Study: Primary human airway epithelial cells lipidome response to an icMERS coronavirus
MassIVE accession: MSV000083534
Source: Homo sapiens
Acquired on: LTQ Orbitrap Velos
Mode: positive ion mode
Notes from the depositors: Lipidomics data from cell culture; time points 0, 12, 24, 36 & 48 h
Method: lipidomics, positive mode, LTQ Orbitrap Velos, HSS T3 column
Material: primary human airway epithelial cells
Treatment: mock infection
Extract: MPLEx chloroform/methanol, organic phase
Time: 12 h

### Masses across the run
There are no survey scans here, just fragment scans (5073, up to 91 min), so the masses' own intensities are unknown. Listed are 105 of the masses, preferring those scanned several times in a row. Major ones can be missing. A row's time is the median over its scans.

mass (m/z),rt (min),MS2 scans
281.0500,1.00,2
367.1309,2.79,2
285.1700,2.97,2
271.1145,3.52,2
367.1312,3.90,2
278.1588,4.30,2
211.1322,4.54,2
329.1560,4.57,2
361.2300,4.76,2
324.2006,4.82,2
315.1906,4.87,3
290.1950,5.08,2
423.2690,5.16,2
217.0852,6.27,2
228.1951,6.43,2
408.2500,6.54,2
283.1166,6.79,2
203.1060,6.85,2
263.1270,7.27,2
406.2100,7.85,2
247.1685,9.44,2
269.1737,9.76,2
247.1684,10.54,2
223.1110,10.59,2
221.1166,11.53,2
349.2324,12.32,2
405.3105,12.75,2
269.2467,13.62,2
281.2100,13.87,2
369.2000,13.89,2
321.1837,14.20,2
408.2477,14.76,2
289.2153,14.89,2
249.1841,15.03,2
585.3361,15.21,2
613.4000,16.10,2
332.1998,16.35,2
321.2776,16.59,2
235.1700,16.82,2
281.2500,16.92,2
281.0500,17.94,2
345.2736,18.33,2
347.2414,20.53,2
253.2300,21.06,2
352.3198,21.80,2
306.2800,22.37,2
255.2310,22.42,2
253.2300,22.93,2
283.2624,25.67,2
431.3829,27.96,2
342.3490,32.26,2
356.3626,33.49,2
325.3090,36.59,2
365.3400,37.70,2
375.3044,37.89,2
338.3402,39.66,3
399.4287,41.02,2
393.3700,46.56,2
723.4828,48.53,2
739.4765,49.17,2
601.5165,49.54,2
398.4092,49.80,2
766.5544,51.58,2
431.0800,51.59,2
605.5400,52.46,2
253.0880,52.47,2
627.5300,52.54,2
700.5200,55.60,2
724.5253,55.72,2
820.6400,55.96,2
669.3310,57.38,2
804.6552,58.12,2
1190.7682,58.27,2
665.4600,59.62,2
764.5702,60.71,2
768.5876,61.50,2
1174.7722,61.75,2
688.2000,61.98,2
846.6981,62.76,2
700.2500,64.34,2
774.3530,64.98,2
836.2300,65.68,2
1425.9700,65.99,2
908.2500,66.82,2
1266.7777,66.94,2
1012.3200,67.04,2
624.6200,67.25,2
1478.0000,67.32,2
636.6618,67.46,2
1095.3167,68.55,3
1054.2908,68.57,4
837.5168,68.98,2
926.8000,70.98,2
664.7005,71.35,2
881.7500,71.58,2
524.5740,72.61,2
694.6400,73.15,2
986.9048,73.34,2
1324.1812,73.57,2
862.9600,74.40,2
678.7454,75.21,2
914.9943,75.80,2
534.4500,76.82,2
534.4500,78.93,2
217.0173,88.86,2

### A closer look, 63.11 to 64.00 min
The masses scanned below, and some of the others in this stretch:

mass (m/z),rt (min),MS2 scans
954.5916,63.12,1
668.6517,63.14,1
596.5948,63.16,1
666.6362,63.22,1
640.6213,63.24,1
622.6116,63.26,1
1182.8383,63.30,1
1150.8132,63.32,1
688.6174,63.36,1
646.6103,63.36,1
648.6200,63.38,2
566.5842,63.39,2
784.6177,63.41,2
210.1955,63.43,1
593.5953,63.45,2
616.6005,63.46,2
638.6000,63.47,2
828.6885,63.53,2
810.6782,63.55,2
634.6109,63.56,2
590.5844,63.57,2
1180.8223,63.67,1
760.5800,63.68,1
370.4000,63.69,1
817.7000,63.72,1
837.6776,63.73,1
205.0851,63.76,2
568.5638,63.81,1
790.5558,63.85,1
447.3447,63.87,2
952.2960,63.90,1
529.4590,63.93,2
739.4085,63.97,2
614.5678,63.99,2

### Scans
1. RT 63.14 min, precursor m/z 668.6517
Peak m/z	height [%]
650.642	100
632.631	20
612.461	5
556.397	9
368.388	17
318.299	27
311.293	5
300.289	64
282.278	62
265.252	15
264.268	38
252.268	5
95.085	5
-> Likely the lipid Cer 42:0;O3 (C42H85NO4, [M+H]+).
Annotated peaks:
95.085 C7H11+
252.268 C17H34N+
264.268 C18H34N+
265.252 C18H33O+
282.278 C18H36NO+
300.289 C18H38NO2+
311.293 C20H39O2+
318.299 C18H40NO3+
368.388 C24H50NO+
632.631 C42H82NO2+
650.642 C42H84NO3+

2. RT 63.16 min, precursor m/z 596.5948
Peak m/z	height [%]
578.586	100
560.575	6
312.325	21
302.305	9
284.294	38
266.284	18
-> [M+H]+ of Cer 38:0;O2, C38H77NO3; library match, given at the level the spectrum supports. (ceramide).
Annotated peaks:
266.284 C18H36N+
284.294 C18H38NO+
302.305 C18H40NO2+
312.325 C20H42NO+
560.575 C38H74NO+
578.586 C38H76NO2+

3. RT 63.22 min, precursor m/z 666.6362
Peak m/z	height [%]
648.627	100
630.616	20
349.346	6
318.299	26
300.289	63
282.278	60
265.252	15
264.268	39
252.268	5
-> Ion C42H84NO4+, likely [M+H]+ of C42H83NO4; structure open. Likely class: Sphingolipids.
Annotated peaks:
252.268 C17H34N+
264.268 C18H34N+
265.252 C18H33O+
282.278 C18H36NO+
300.289 C18H38NO2+
318.299 C18H40NO3+
349.346 C24H45O+
630.616 C42H80NO2+
648.627 C42H82NO3+

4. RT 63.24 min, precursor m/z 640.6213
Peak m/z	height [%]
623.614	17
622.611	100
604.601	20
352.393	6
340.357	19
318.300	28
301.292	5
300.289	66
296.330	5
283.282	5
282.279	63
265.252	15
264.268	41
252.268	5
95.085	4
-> Tentatively the lipid Cer 40:0;O3 (C40H81NO4, [M+H]+).
Annotated peaks:
95.085 C7H11+
252.268 C17H34N+
264.268 C18H34N+
265.252 C18H33O+
282.279 C18H36NO+
296.330 C20H42N+
300.289 C18H38NO2+
318.300 C18H40NO3+
340.357 C22H46NO+
352.393 C24H50N+
604.601 C40H78NO2+
622.611 C40H80NO3+

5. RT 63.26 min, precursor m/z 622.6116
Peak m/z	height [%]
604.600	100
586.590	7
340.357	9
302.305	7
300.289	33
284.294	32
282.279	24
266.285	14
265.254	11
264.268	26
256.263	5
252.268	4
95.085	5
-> Elutes with scan 4, and the two masses fit one molecule, C40H81NO4, as [M+H]+ there and [M+H-H2O]+ here. That would make the ion C40H80NO3+.
Annotated peaks:
95.085 C7H11+
252.268 C17H34N+
256.263 C16H34NO+
264.268 C18H34N+
266.285 C18H36N+
282.279 C18H36NO+
284.294 C18H38NO+
300.289 C18H38NO2+
302.305 C18H40NO2+
340.357 C22H46NO+
586.590 C40H76NO+
604.600 C40H78NO2+

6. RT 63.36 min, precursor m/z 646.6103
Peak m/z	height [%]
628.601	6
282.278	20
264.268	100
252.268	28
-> Cer 18:1;O2/24:2, C42H79NO3, [M+H]+; ceramide by its class-specific fragments.
Annotated peaks:
252.268 C17H34N+
264.268 C18H34N+
282.278 C18H36NO+
628.601 C42H78NO2+

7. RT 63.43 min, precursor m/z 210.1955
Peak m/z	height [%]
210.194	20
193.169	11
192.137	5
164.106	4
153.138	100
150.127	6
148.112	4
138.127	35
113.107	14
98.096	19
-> Ion C12H24N3+, likely [M+H]+ of C12H23N3; structure open.
Annotated peaks:
98.096 C6H12N+
113.107 C6H13N2+
138.127 C9H16N+
150.127 C10H16N+
153.138 C9H17N2+
193.169 C12H21N2+
210.194 C12H24N3+ (precursor)

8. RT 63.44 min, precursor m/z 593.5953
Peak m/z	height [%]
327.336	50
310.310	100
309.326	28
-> [M+H]+ of C38H76N2O2; probably CCCCCCCCCCCCCCCCCC(=O)NCCNC(=O)CCCCCCCCCCCCCCCCC or a near isomer. Likely class: Fatty Acyls.
Annotated peaks:
309.326 C20H41N2+
310.310 C20H40NO+
327.336 C20H43N2O+

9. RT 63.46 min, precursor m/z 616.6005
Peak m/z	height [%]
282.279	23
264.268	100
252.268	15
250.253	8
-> [M+H-H2O]+ of Cer 18:1;O2/23:1, C41H79NO3 (rule-based lipid annotation).
Annotated peaks:
250.253 C17H32N+
252.268 C17H34N+
264.268 C18H34N+
282.279 C18H36NO+

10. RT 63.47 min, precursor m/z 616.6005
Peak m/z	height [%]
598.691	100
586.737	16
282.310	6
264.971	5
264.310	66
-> The ion is C41H78NO2+. This scan alone may not settle the call. Much of the strong signal is not assigned to this ion.

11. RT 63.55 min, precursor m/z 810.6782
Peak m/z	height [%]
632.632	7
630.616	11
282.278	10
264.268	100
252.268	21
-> Level 3: HexCer 18:1;O2/24:1 | C48H91NO8 | [M+H]+.
Annotated peaks:
252.268 C17H34N+
264.268 C18H34N+
282.278 C18H36NO+
630.616 C42H80NO2+
632.632 C42H82NO2+

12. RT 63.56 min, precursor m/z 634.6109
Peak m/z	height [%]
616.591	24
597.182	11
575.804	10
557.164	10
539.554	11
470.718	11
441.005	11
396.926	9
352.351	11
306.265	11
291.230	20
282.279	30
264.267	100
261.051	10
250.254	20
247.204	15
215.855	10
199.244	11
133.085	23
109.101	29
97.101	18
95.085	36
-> The fragments point to ceramide: Cer 18:1;O2/23:1, C41H79NO3, [M+H]+.
Annotated peaks:
95.085 C7H11+
97.101 C7H13+
109.101 C8H13+
247.204 C17H27O+
250.254 C17H32N+
264.267 C18H34N+
282.279 C18H36NO+
291.230 C19H31O2+
539.554 C39H71+

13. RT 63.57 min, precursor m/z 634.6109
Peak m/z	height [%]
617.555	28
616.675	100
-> The ion is C41H80NO3+. This scan alone may not settle the call. Much of the strong signal is not assigned to this ion.

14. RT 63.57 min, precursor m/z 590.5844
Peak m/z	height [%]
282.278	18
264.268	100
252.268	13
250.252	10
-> Cer 18:1;O2/21:0, C39H77NO3, [M+H-H2O]+; ceramide by its class-specific fragments.
Annotated peaks:
250.252 C17H32N+
252.268 C17H34N+
264.268 C18H34N+
282.278 C18H36NO+

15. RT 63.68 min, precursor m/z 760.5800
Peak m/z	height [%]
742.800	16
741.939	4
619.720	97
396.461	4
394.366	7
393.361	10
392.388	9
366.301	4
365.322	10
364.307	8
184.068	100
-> The ion is C42H83NO8P+. Much of the strong signal is not assigned to this ion.

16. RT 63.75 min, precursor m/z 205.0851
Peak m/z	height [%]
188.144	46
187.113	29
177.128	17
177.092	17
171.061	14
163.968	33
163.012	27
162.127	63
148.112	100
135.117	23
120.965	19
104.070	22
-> Ion formula probably C12H13O3+. This spectrum alone may not be enough to confirm it.

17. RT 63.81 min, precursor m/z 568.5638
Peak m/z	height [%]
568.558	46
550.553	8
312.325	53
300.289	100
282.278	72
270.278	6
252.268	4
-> Likely the lipid Cer 36:0;O2 (C36H73NO3, [M+H]+).
Annotated peaks:
252.268 C17H34N+
270.278 C17H36NO+
282.278 C18H36NO+
300.289 C18H38NO2+
312.325 C20H42NO+
550.553 C36H72NO2+
568.558 C36H74NO3+ (precursor)

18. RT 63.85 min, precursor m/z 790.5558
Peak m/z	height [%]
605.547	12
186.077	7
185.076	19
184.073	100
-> Ion C42H81NO10P+, likely [M+H]+ of C42H80NO10P; structure open. Likely class: Glycerophospholipids.
Annotated peaks:
184.073 C5H15NO4P+
605.547 C39H73O4+

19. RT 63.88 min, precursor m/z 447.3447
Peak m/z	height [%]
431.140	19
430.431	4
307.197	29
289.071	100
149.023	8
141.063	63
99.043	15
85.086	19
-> Ion formula probably C28H47O4+. Much of the strong signal is not assigned to this ion.

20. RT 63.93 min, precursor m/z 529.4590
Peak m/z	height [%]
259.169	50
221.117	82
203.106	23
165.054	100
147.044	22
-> Tentatively CCCCCCCCCCCCCCCCCCOC(=O)C=Cc1cc(C(C)(C)C)c(O)c(C(C)(C)C)c1 or a related isomer (C35H60O3, [M+H]+). Likely class: Fatty Acyls.
Annotated peaks:
147.044 C9H7O2+
165.054 C9H9O3+
203.106 C13H15O2+
221.117 C13H17O3+
259.169 C17H23O2+

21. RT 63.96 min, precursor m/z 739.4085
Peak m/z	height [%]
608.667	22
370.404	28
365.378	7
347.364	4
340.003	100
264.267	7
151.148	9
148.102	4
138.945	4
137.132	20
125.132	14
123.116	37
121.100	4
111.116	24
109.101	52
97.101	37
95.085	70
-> Fragments with one fitting formula: 151.148 C11H19+, 137.132 C10H17+, 125.132 C9H17+, 123.116 C9H15+, 111.116 C8H15+, 109.101 C8H13+, 97.101 C7H13+, 95.085 C7H11+.

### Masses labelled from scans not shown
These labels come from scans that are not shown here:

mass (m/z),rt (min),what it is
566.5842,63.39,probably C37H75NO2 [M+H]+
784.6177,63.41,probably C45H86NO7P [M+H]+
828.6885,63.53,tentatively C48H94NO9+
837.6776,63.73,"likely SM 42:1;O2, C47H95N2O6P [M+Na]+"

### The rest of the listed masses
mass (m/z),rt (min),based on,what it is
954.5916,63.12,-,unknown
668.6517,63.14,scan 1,"likely Cer 42:0;O3, C42H85NO4 [M+H]+"
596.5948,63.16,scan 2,"putatively Cer 38:0;O2, C38H77NO3 [M+H]+"
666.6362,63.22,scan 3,probably C42H83NO4 [M+H]+
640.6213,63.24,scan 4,"tentatively Cer 40:0;O3, C40H81NO4 [M+H]+"
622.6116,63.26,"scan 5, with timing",probably [M+H-H2O]+ of the molecule that gives 640.6213 (tentatively Cer 40:0;O3)
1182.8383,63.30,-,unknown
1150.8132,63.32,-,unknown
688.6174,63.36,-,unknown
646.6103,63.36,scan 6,"Cer 18:1;O2/24:2, C42H79NO3 [M+H]+"
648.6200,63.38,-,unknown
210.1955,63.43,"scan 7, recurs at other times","probably C12H23N3 [M+H]+ (perhaps background, or a peak's tail)"
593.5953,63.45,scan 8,"likely CCCCCCCCCCCCCCCCCC(=O)NCCNC(=O)CCCCCCCCCCCCCCCCC or an isomer, C38H76N2O2 [M+H]+, usually a lab contaminant"
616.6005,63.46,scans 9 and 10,"Cer 18:1;O2/23:1, C41H79NO3 [M+H-H2O]+"
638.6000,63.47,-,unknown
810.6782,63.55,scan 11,"HexCer 18:1;O2/24:1, C48H91NO8 [M+H]+"
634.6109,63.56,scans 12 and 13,"Cer 18:1;O2/23:1, C41H79NO3 [M+H]+"
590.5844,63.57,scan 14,"Cer 18:1;O2/21:0, C39H77NO3 [M+H-H2O]+"
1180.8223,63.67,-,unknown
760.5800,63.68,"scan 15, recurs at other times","probably C42H83NO8P+ (the spectrum may be mixed) (perhaps background, or a peak's tail)"
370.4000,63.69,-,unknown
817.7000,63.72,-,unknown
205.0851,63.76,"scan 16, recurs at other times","tentatively C12H13O3+ (perhaps background, or a peak's tail)"
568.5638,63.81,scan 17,"likely Cer 36:0;O2, C36H73NO3 [M+H]+"
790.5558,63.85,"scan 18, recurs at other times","probably C42H80NO10P [M+H]+ (perhaps background, or a peak's tail)"
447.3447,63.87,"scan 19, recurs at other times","tentatively C28H47O4+ (the spectrum may be mixed) (perhaps background, or a peak's tail)"
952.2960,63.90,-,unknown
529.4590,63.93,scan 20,"tentatively CCCCCCCCCCCCCCCCCCOC(=O)C=Cc1cc(C(C)(C)C)c(O)c(C(C)(C)C)c1 or an isomer, C35H60O3 [M+H]+, usually a lab contaminant"
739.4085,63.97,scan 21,unknown
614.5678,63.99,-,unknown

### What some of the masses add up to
- At 63.24 min, 2 masses probably come from one molecule, tentatively Cer 40:0;O3 (C40H81NO4): 640.6213 [M+H]+ and 622.6116 [M+H-H2O]+.